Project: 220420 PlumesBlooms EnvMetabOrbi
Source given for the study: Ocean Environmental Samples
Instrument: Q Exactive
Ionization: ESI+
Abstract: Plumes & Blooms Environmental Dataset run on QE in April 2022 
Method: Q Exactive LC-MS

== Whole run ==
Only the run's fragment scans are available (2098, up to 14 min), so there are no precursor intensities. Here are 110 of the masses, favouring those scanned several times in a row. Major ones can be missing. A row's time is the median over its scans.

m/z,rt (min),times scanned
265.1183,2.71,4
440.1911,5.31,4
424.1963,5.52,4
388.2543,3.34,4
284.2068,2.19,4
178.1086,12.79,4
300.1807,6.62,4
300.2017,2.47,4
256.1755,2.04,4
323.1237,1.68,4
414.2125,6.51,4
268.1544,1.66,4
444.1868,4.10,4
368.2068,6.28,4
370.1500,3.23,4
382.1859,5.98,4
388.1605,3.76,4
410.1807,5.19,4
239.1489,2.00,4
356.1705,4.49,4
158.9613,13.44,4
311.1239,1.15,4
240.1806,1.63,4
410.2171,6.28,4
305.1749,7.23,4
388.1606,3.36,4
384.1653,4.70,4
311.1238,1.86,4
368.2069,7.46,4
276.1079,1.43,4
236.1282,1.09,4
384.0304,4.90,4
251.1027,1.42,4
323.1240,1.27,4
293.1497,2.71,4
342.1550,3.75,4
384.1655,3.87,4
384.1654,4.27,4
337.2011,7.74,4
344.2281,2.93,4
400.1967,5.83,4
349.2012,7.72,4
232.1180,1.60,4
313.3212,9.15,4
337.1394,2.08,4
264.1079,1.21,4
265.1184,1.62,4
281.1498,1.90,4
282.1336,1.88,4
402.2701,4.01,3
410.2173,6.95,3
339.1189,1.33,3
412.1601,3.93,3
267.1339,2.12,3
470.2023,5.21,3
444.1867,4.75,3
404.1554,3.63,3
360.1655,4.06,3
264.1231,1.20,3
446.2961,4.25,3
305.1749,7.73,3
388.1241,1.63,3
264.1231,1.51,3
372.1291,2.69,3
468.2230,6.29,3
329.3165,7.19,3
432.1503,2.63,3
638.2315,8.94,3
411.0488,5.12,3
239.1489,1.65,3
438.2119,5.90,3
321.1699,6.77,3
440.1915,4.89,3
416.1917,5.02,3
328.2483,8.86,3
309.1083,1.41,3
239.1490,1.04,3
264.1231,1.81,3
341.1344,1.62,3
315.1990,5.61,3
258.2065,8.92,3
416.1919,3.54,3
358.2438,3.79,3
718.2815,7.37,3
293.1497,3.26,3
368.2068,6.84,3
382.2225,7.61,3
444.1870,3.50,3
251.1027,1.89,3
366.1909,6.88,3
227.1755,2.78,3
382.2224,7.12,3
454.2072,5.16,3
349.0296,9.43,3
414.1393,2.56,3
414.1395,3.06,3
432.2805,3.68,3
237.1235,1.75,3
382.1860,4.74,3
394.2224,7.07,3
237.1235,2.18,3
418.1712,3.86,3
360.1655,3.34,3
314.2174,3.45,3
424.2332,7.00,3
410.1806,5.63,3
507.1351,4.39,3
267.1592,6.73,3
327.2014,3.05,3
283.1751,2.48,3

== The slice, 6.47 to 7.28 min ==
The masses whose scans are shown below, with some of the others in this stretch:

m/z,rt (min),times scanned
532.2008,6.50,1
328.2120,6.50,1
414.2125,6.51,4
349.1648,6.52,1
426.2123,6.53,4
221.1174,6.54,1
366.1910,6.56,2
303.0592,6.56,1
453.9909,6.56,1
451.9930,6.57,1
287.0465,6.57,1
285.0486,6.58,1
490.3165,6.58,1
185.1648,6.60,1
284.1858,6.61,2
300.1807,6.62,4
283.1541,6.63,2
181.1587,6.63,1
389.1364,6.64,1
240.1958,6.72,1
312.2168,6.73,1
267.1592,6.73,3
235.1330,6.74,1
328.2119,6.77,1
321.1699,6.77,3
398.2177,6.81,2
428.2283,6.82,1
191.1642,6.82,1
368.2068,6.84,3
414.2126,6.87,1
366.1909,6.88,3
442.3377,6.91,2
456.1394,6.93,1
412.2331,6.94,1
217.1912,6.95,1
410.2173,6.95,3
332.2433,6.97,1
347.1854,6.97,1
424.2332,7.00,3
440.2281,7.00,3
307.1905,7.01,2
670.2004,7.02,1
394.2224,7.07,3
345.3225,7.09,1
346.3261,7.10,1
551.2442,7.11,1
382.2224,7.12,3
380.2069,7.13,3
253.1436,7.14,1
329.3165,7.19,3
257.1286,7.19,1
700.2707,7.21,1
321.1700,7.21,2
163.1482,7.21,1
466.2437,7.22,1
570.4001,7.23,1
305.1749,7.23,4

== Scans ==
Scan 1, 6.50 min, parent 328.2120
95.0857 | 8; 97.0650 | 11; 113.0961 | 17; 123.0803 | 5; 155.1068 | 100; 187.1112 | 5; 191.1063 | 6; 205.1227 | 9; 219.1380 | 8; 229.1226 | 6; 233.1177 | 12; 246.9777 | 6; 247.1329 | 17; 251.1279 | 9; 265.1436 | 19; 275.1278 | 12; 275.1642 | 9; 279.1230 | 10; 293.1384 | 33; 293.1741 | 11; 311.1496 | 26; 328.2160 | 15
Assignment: Ion C17H30NO5+, likely [M+NH4]+ of C17H26O5; structure open.
Peaks:
m/z 328.2160 C17H30NO5+ (precursor)
m/z 293.1741 C17H25O4+ loss of H2O + NH3
m/z 275.1642 C17H23O3+ loss of 2 H2O + NH3
m/z 265.1436 C15H21O4+
m/z 251.1279 C14H19O4+
m/z 247.1329 C15H19O3+
m/z 233.1177 C14H17O3+
m/z 229.1226 C15H17O2+
m/z 219.1380 C14H19O2+
m/z 155.1068 C9H15O2+
m/z 123.0803 C8H11O+
m/z 113.0961 C7H13O+
m/z 97.0650 C6H9O+
m/z 95.0857 C7H11+

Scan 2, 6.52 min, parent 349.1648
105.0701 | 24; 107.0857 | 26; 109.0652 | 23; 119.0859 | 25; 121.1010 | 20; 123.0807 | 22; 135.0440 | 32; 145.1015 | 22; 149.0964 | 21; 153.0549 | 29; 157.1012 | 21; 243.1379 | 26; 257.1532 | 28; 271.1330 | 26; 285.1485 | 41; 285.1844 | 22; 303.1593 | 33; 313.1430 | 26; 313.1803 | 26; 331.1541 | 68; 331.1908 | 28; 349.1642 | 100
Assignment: Ion formula C19H25O6+; adduct and structure open.
Peaks:
m/z 349.1642 C19H25O6+ (precursor)
m/z 331.1541 C19H23O5+ loss of H2O
m/z 313.1430 C19H21O4+ loss of 2 H2O
m/z 303.1593 C18H23O4+ loss of CH2O2
m/z 285.1485 C18H21O3+ loss of CH2O2 + H2O
m/z 271.1330 C17H19O3+ loss of C2H6O3
m/z 257.1532 C17H21O2+ loss of C2H4O4
m/z 243.1379 C16H19O2+
m/z 157.1012 C12H13+
m/z 153.0549 C8H9O3+
m/z 149.0964 C10H13O+
m/z 145.1015 C11H13+
m/z 135.0440 C8H7O2+
m/z 123.0807 C8H11O+
m/z 121.1010 C9H13+
m/z 119.0859 C9H11+
m/z 109.0652 C7H9O+
m/z 107.0857 C8H11+
m/z 105.0701 C8H9+

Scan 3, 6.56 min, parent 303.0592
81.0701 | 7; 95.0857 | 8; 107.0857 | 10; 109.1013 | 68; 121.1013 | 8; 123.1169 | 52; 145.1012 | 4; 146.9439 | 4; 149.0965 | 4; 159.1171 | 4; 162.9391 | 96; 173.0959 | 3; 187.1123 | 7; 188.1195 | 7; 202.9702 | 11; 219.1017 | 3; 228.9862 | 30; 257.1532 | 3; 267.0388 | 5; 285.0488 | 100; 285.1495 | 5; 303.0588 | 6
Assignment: Ion C13H20BrO3+, likely [M+H]+ of C13H19BrO3; structure open.
Peaks:
m/z 303.0588 C13H20BrO3+ (precursor)
m/z 285.0488 C13H18BrO2+ loss of H2O
m/z 267.0388 C13H16BrO+ loss of 2 H2O
m/z 228.9862 C9H10BrO2+ loss of C4H10O
m/z 202.9702 C7H8BrO2+
m/z 187.1123 C13H15O+
m/z 162.9391 C4H4BrO2+
m/z 149.0965 C10H13O+
m/z 123.1169 C9H15+
m/z 121.1013 C9H13+
m/z 109.1013 C8H13+
m/z 107.0857 C8H11+
m/z 95.0857 C7H11+
m/z 81.0701 C6H9+

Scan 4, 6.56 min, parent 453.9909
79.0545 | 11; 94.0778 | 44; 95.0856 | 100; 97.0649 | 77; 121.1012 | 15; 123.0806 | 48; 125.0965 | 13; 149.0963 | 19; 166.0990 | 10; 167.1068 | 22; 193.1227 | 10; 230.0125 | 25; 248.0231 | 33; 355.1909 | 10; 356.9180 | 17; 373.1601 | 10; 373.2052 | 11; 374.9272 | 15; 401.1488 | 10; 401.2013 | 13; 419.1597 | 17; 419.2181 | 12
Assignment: Fragments with one fitting formula: 167.1068 C10H15O2+, 149.0963 C10H13O+, 125.0965 C8H13O+, 123.0806 C8H11O+, 121.1012 C9H13+, 97.0649 C6H9O+, 95.0856 C7H11+, 79.0545 C6H7+. Formula candidates: C11H15NNaO13P2+ 0.29. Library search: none.

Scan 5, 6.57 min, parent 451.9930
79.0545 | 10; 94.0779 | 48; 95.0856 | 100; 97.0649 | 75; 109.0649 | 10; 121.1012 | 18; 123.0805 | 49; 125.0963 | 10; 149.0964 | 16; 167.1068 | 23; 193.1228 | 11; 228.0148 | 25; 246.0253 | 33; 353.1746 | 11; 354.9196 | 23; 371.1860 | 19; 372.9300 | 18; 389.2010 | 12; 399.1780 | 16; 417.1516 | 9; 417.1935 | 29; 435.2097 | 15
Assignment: Fragments with one fitting formula: 167.1068 C10H15O2+, 149.0964 C10H13O+, 125.0963 C8H13O+, 123.0805 C8H11O+, 121.1012 C9H13+, 109.0649 C7H9O+, 97.0649 C6H9O+, 95.0856 C7H11+, 79.0545 C6H7+. No confident formula. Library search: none.

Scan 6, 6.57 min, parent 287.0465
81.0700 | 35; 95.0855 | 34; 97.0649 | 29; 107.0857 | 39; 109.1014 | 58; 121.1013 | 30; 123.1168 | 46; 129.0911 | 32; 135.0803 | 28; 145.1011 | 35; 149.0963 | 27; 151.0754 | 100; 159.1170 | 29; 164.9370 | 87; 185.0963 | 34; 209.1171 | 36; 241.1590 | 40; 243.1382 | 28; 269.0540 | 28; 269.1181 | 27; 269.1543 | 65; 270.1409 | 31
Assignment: Fragments with one fitting formula: 81.0700 C6H9+. No confident formula. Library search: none.

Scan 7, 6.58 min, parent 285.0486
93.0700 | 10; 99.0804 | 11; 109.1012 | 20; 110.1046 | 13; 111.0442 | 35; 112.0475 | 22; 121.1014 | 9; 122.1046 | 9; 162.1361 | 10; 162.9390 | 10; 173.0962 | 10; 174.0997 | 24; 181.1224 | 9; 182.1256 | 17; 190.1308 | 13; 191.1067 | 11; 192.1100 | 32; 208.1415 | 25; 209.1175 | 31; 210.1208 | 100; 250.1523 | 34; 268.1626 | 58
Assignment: Ion formula C13H18BrO2+; adduct and structure open. Another ion of the same compound would help confirm this. Much of the strong signal is not assigned to this ion.

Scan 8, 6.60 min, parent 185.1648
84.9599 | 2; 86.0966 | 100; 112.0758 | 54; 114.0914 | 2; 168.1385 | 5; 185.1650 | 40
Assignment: Ion formula C10H21N2O+; adduct and structure open.
Peaks:
m/z 185.1650 C10H21N2O+ (precursor)
m/z 168.1385 C10H18NO+ loss of NH3
m/z 112.0758 C6H10NO+ loss of C4H11N
m/z 86.0966 C5H12N+ loss of C5H9NO

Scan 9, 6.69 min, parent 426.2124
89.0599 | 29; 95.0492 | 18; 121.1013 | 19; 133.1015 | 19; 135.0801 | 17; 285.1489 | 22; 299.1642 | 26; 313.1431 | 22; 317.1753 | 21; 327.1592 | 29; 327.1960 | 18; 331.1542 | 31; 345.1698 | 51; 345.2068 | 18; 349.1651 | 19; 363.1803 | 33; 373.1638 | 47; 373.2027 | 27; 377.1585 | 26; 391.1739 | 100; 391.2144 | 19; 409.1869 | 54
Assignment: Ion C21H32NO8+, likely [M+NH4]+ of C21H28O8; structure open.
Peaks:
m/z 409.1869 C21H29O8+ loss of NH3
m/z 373.1638 C21H25O6+ loss of 2 H2O + NH3
m/z 363.1803 C20H27O6+ loss of CH5NO2
m/z 349.1651 C19H25O6+ loss of C2H7NO2
m/z 345.1698 C20H25O5+
m/z 331.1542 C19H23O5+
m/z 327.1592 C20H23O4+
m/z 317.1753 C19H25O4+
m/z 313.1431 C19H21O4+
m/z 299.1642 C19H23O3+
m/z 285.1489 C18H21O3+
m/z 135.0801 C9H11O+
m/z 133.1015 C10H13+
m/z 121.1013 C9H13+
m/z 95.0492 C6H7O+
m/z 89.0599 C4H9O2+

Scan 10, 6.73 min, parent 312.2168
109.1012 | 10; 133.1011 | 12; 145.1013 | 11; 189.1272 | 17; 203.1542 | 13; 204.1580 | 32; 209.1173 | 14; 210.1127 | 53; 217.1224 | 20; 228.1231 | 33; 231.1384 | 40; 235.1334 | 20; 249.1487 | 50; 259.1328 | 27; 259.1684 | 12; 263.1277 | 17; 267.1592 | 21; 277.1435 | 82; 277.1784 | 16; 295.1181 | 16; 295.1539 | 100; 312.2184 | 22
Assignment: Best ion formula, uncertain: C17H30NO4+. Another ion of the same compound would help confirm this.

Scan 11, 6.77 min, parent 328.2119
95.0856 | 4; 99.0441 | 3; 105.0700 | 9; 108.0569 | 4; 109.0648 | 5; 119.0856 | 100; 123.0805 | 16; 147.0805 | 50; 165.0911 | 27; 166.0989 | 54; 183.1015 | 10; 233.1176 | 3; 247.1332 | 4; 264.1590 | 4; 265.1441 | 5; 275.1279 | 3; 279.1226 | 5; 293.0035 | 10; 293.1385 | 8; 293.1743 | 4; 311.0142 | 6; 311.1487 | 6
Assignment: Best ion formula, uncertain: C17H30NO5+.
Peaks:
m/z 293.1743 C17H25O4+ loss of H2O + NH3
m/z 265.1441 C15H21O4+
m/z 183.1015 C10H15O3+
m/z 166.0989 C10H14O2+•
m/z 165.0911 C10H13O2+
m/z 147.0805 C10H11O+
m/z 123.0805 C8H11O+
m/z 119.0856 C9H11+
m/z 109.0648 C7H9O+
m/z 105.0700 C8H9+
m/z 95.0856 C7H11+

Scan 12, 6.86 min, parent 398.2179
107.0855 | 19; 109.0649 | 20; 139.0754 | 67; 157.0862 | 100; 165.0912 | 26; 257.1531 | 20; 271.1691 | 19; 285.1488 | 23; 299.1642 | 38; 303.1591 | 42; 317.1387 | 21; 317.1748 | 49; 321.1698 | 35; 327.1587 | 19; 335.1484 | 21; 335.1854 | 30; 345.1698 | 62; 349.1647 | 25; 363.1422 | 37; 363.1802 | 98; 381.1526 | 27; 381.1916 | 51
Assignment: Ion C20H32NO7+, likely [M+NH4]+ of C20H28O7; structure open.
Peaks:
m/z 381.1916 C20H29O7+ loss of NH3
m/z 363.1802 C20H27O6+ loss of H2O + NH3
m/z 349.1647 C19H25O6+
m/z 345.1698 C20H25O5+ loss of 2 H2O + NH3
m/z 335.1854 C19H27O5+ loss of CH5NO2
m/z 335.1484 C18H23O6+
m/z 327.1587 C20H23O4+
m/z 321.1698 C18H25O5+ loss of C2H7NO2
m/z 317.1748 C19H25O4+
m/z 317.1387 C18H21O5+
m/z 303.1591 C18H23O4+
m/z 299.1642 C19H23O3+
m/z 285.1488 C18H21O3+
m/z 271.1691 C18H23O2+
m/z 257.1531 C17H21O2+
m/z 165.0912 C10H13O2+
m/z 157.0862 C8H13O3+
m/z 139.0754 C8H11O2+
m/z 109.0649 C7H9O+
m/z 107.0855 C8H11+

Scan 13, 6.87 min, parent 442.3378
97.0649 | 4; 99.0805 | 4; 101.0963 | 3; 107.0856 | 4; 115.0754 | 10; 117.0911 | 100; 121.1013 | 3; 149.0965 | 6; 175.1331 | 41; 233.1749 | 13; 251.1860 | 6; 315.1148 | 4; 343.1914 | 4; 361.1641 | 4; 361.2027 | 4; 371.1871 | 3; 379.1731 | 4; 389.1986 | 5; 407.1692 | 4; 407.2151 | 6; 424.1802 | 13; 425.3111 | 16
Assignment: [M+NH4]+ of C21H44O8, probably PPG (7), CC(O)COC(C)COC(C)COC(C)COC(C)COC(C)COC(C)CO.
Possible structures for C21H44O8 [M+NH4]+ (probability):
PPG (7), CC(O)COC(C)COC(C)COC(C)COC(C)COC(C)COC(C)CO, p=0.72
CC(O)COCC(C)OCC(C)OCC(C)OCC(C)OCC(C)OCC(C)O, p=0.04
something else, p=0.24
Peaks:
m/z 425.3111 C21H45O8+ loss of NH3
m/z 251.1860 C12H27O5+
m/z 233.1749 C12H25O4+
m/z 175.1331 C9H19O3+
m/z 149.0965 C10H13O+
m/z 117.0911 C6H13O2+
m/z 115.0754 C6H11O2+

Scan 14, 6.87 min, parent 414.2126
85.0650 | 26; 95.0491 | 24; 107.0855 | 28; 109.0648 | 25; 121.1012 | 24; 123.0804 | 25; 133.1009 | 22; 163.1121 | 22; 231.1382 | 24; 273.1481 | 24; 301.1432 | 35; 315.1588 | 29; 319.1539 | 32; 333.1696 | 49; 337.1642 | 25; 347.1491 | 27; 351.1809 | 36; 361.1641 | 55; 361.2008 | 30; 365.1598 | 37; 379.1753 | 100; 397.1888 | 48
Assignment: Ion C20H32NO8+, likely [M+NH4]+ of C20H28O8; structure open.
Peaks:
m/z 379.1753 C20H27O7+ loss of H2O + NH3
m/z 365.1598 C19H25O7+
m/z 361.1641 C20H25O6+ loss of 2 H2O + NH3
m/z 351.1809 C19H27O6+ loss of CH5NO2
m/z 347.1491 C19H23O6+
m/z 337.1642 C18H25O6+ loss of C2H7NO2
m/z 333.1696 C19H25O5+
m/z 319.1539 C18H23O5+
m/z 315.1588 C19H23O4+
m/z 301.1432 C18H21O4+
m/z 273.1481 C17H21O3+
m/z 231.1382 C15H19O2+
m/z 163.1121 C11H15O+
m/z 133.1009 C10H13+
m/z 123.0804 C8H11O+
m/z 121.1012 C9H13+
m/z 109.0648 C7H9O+
m/z 107.0855 C8H11+
m/z 95.0491 C6H7O+
m/z 85.0650 C5H9O+

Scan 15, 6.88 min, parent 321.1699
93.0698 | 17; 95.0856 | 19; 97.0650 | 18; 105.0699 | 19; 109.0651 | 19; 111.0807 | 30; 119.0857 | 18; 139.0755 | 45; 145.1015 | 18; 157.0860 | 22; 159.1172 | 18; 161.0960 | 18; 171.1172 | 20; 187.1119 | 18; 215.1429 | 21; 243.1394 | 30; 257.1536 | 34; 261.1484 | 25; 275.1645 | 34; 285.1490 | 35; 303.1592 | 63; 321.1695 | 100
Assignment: Ion formula C18H25O5+; adduct and structure open.
Peaks:
m/z 321.1695 C18H25O5+ (precursor)
m/z 303.1592 C18H23O4+ loss of H2O
m/z 285.1490 C18H21O3+ loss of 2 H2O
m/z 275.1645 C17H23O3+ loss of CH2O2
m/z 261.1484 C16H21O3+ loss of C2H4O2
m/z 257.1536 C17H21O2+ loss of CH2O2 + H2O
m/z 215.1429 C15H19O+
m/z 187.1119 C13H15O+
m/z 171.1172 C13H15+
m/z 161.0960 C11H13O+
m/z 159.1172 C12H15+
m/z 157.0860 C8H13O3+
m/z 145.1015 C11H13+
m/z 139.0755 C8H11O2+
m/z 119.0857 C9H11+
m/z 111.0807 C7H11O+
m/z 109.0651 C7H9O+
m/z 105.0699 C8H9+
m/z 97.0650 C6H9O+
m/z 95.0856 C7H11+
m/z 93.0698 C7H9+

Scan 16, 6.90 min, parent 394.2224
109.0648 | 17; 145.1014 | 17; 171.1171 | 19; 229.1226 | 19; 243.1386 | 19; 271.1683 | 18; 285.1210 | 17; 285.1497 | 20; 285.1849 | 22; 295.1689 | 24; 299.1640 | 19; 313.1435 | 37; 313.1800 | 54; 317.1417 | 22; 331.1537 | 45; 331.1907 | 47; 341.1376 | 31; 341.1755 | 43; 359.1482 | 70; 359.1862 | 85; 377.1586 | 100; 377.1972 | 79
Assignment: Ion C21H32NO6+, likely [M+NH4]+ of C21H28O6; structure open.
Peaks:
m/z 377.1972 C21H29O6+ loss of NH3
m/z 359.1862 C21H27O5+ loss of H2O + NH3
m/z 341.1755 C21H25O4+ loss of 2 H2O + NH3
m/z 331.1907 C20H27O4+ loss of CH5NO2
m/z 331.1537 C19H23O5+
m/z 313.1800 C20H25O3+
m/z 313.1435 C19H21O4+
m/z 299.1640 C19H23O3+
m/z 295.1689 C20H23O2+
m/z 285.1849 C19H25O2+
m/z 285.1497 C18H21O3+
m/z 285.1210 C13H19NO6+•
m/z 243.1386 C16H19O2+
m/z 229.1226 C15H17O2+
m/z 171.1171 C13H15+
m/z 145.1014 C11H13+
m/z 109.0648 C7H9O+

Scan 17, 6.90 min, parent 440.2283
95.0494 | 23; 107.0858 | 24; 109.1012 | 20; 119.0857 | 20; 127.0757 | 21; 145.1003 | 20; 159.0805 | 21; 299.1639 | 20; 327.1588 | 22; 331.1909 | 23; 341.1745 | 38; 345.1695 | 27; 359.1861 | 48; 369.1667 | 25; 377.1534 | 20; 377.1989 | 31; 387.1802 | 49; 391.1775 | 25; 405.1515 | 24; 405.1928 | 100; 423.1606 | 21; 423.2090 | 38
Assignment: Ion C22H34NO8+, likely [M+NH4]+ of C22H30O8; structure open.
Peaks:
m/z 387.1802 C22H27O6+ loss of 2 H2O + NH3
m/z 359.1861 C21H27O5+
m/z 345.1695 C20H25O5+
m/z 341.1745 C21H25O4+
m/z 331.1909 C20H27O4+
m/z 327.1588 C20H23O4+
m/z 299.1639 C19H23O3+
m/z 159.0805 C11H11O+
m/z 145.1003 C11H13+
m/z 127.0757 C7H11O2+
m/z 119.0857 C9H11+
m/z 109.1012 C8H13+
m/z 107.0858 C8H11+
m/z 95.0494 C6H7O+

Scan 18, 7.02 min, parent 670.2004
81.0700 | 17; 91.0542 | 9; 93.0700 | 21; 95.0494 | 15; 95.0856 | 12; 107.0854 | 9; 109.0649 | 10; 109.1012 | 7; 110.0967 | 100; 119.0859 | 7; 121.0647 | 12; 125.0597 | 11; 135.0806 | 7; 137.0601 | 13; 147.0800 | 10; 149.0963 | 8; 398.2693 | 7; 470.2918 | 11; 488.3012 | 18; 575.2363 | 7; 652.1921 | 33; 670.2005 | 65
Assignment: Fragments with one fitting formula: 149.0963 C10H13O+, 137.0601 C8H9O2+, 135.0806 C9H11O+, 125.0597 C7H9O2+, 121.0647 C8H9O+, 119.0859 C9H11+, 110.0967 C7H12N+, 109.1012 C8H13+, 109.0649 C7H9O+, 107.0854 C8H11+, 95.0856 C7H11+, 95.0494 C6H7O+, 93.0700 C7H9+, 91.0542 C7H7+, 81.0700 C6H9+. Formula candidates: C26H40NO17S+ 0.43. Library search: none.

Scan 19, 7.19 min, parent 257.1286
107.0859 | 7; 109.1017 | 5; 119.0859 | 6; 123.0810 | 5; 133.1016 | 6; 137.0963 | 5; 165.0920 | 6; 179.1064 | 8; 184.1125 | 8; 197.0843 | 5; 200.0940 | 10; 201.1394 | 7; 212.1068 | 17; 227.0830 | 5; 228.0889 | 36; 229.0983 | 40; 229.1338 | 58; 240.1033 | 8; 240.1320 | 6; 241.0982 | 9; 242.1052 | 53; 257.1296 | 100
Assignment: Ion formula C15H17N2O2+; adduct and structure open.
Peaks:
m/z 257.1296 C15H17N2O2+ (precursor)
m/z 242.1052 C14H14N2O2+•
m/z 241.0982 C14H13N2O2+ loss of CH4
m/z 229.1338 C14H17N2O+ loss of CO
m/z 229.0983 C13H13N2O2+ loss of C2H4
m/z 228.0889 C13H12N2O2+•
m/z 212.1068 C14H14NO+ loss of CH3NO
m/z 201.1394 C13H17N2+ loss of C2O2
m/z 200.0940 C12H12N2O+•
m/z 184.1125 C13H14N+ loss of C2H3NO2
m/z 179.1064 C11H15O2+ loss of C4H2N2
m/z 165.0920 C10H13O2+ loss of C5H4N2
m/z 137.0963 C9H13O+
m/z 133.1016 C10H13+
m/z 123.0810 C8H11O+
m/z 119.0859 C9H11+
m/z 109.1017 C8H13+
m/z 107.0859 C8H11+

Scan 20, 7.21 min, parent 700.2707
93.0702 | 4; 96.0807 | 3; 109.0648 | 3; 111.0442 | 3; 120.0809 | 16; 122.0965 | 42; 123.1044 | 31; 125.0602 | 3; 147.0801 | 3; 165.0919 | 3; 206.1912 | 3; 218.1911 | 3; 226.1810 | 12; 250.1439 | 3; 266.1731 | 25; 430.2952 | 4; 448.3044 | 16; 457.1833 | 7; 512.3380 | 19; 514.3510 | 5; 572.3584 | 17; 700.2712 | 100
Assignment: Fragments with one fitting formula: 147.0801 C10H11O+, 125.0602 C7H9O2+, 122.0965 C8H12N+, 120.0809 C8H10N+, 111.0442 C6H7O2+, 109.0648 C7H9O+, 96.0807 C6H10N+, 93.0702 C7H9+. Often a marker: 120.0809 (phenylalanine immonium); isomers are possible. No confident formula. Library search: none.

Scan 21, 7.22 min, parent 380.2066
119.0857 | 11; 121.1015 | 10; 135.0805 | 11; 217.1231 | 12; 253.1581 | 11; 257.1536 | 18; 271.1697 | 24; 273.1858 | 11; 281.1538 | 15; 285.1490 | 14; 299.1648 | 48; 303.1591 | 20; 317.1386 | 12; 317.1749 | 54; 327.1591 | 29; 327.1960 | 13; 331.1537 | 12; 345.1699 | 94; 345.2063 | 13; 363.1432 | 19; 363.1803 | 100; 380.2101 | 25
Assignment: Ion C20H30NO6+, likely [M+NH4]+ of C20H26O6; structure open.
Peaks:
m/z 380.2101 C20H30NO6+ (precursor)
m/z 363.1803 C20H27O6+ loss of NH3
m/z 345.1699 C20H25O5+ loss of H2O + NH3
m/z 331.1537 C19H23O5+
m/z 327.1591 C20H23O4+ loss of 2 H2O + NH3
m/z 317.1749 C19H25O4+ loss of CH5NO2
m/z 317.1386 C18H21O5+
m/z 303.1591 C18H23O4+ loss of C2H7NO2
m/z 299.1648 C19H23O3+
m/z 285.1490 C18H21O3+
m/z 281.1538 C19H21O2+
m/z 273.1858 C18H25O2+
m/z 271.1697 C18H23O2+
m/z 257.1536 C17H21O2+
m/z 253.1581 C18H21O+
m/z 217.1231 C14H17O2+
m/z 135.0805 C9H11O+
m/z 121.1015 C9H13+
m/z 119.0857 C9H11+

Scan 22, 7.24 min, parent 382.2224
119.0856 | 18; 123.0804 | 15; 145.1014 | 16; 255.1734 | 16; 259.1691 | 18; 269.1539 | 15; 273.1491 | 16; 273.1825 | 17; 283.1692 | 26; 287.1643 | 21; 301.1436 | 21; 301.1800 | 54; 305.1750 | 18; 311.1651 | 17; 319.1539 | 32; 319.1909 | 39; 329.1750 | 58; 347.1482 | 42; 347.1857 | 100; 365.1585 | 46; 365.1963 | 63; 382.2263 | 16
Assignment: Ion C20H32NO6+, likely [M+NH4]+ of C20H28O6; structure open.
Peaks:
m/z 382.2263 C20H32NO6+ (precursor)
m/z 365.1963 C20H29O6+ loss of NH3
m/z 347.1857 C20H27O5+ loss of H2O + NH3
m/z 329.1750 C20H25O4+ loss of 2 H2O + NH3
m/z 319.1909 C19H27O4+ loss of CH5NO2
m/z 319.1539 C18H23O5+
m/z 311.1651 C20H23O3+
m/z 305.1750 C18H25O4+ loss of C2H7NO2
m/z 301.1800 C19H25O3+
m/z 301.1436 C18H21O4+
m/z 287.1643 C18H23O3+
m/z 283.1692 C19H23O2+
m/z 273.1491 C17H21O3+
m/z 269.1539 C18H21O2+
m/z 259.1691 C17H23O2+
m/z 145.1014 C11H13+
m/z 123.0804 C8H11O+
m/z 119.0856 C9H11+

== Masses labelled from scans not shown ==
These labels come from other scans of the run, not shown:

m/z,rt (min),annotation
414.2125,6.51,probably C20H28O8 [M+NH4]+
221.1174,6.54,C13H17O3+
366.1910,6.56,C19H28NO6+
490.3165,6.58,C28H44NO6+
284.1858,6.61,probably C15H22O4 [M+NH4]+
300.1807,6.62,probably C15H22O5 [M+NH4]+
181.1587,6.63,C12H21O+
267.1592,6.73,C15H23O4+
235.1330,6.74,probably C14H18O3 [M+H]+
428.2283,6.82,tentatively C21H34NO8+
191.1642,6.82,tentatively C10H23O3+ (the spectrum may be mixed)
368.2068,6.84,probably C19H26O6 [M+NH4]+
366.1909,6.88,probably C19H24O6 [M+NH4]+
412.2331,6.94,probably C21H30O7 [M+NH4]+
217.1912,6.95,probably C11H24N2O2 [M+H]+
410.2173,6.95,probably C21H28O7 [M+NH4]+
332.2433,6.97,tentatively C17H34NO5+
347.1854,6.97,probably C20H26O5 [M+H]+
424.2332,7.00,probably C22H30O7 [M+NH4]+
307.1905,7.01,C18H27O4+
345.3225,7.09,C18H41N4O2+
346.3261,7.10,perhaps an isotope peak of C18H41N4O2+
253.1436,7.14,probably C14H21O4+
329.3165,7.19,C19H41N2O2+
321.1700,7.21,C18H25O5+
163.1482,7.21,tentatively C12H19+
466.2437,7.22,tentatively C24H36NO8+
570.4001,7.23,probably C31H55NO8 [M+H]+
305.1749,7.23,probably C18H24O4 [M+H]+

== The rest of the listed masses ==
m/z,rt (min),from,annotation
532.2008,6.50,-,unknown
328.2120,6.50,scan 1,probably C17H26O5 [M+NH4]+
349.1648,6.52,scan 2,C19H25O6+
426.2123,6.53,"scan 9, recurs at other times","probably C21H28O8 [M+NH4]+ (perhaps background, or a peak's tail)"
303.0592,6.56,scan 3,probably C13H19BrO3 [M+H]+
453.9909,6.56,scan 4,unknown
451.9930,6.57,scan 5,unknown
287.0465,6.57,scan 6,unknown
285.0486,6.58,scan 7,probably C13H18BrO2+ (the spectrum may be mixed)
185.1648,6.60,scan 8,C10H21N2O+
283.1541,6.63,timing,probably [M+H]+ of the molecule that gives 300.1807 (C15H22O5)
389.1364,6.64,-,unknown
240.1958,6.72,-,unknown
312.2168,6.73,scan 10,tentatively C17H30NO4+
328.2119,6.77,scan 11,tentatively C17H30NO5+
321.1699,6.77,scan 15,C18H25O5+
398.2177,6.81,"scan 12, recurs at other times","probably C20H28O7 [M+NH4]+ (perhaps background, or a peak's tail)"
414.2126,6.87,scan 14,probably C20H28O8 [M+NH4]+
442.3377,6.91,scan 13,"likely PPG (7), C21H44O8 [M+NH4]+, usually a lab contaminant"
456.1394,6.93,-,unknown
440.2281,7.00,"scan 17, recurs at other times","probably C22H30O8 [M+NH4]+ (perhaps background, or a peak's tail)"
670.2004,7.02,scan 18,unknown
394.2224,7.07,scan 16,probably C21H28O6 [M+NH4]+
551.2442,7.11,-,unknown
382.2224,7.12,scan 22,probably C20H28O6 [M+NH4]+
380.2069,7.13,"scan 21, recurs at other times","probably C20H26O6 [M+NH4]+ (perhaps background, or a peak's tail)"
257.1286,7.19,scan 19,C15H17N2O2+
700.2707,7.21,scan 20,unknown

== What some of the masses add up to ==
- At 6.62 min, 2 masses probably come from one molecule, C15H22O5: 300.1807 [M+NH4]+ and 283.1541 [M+H]+.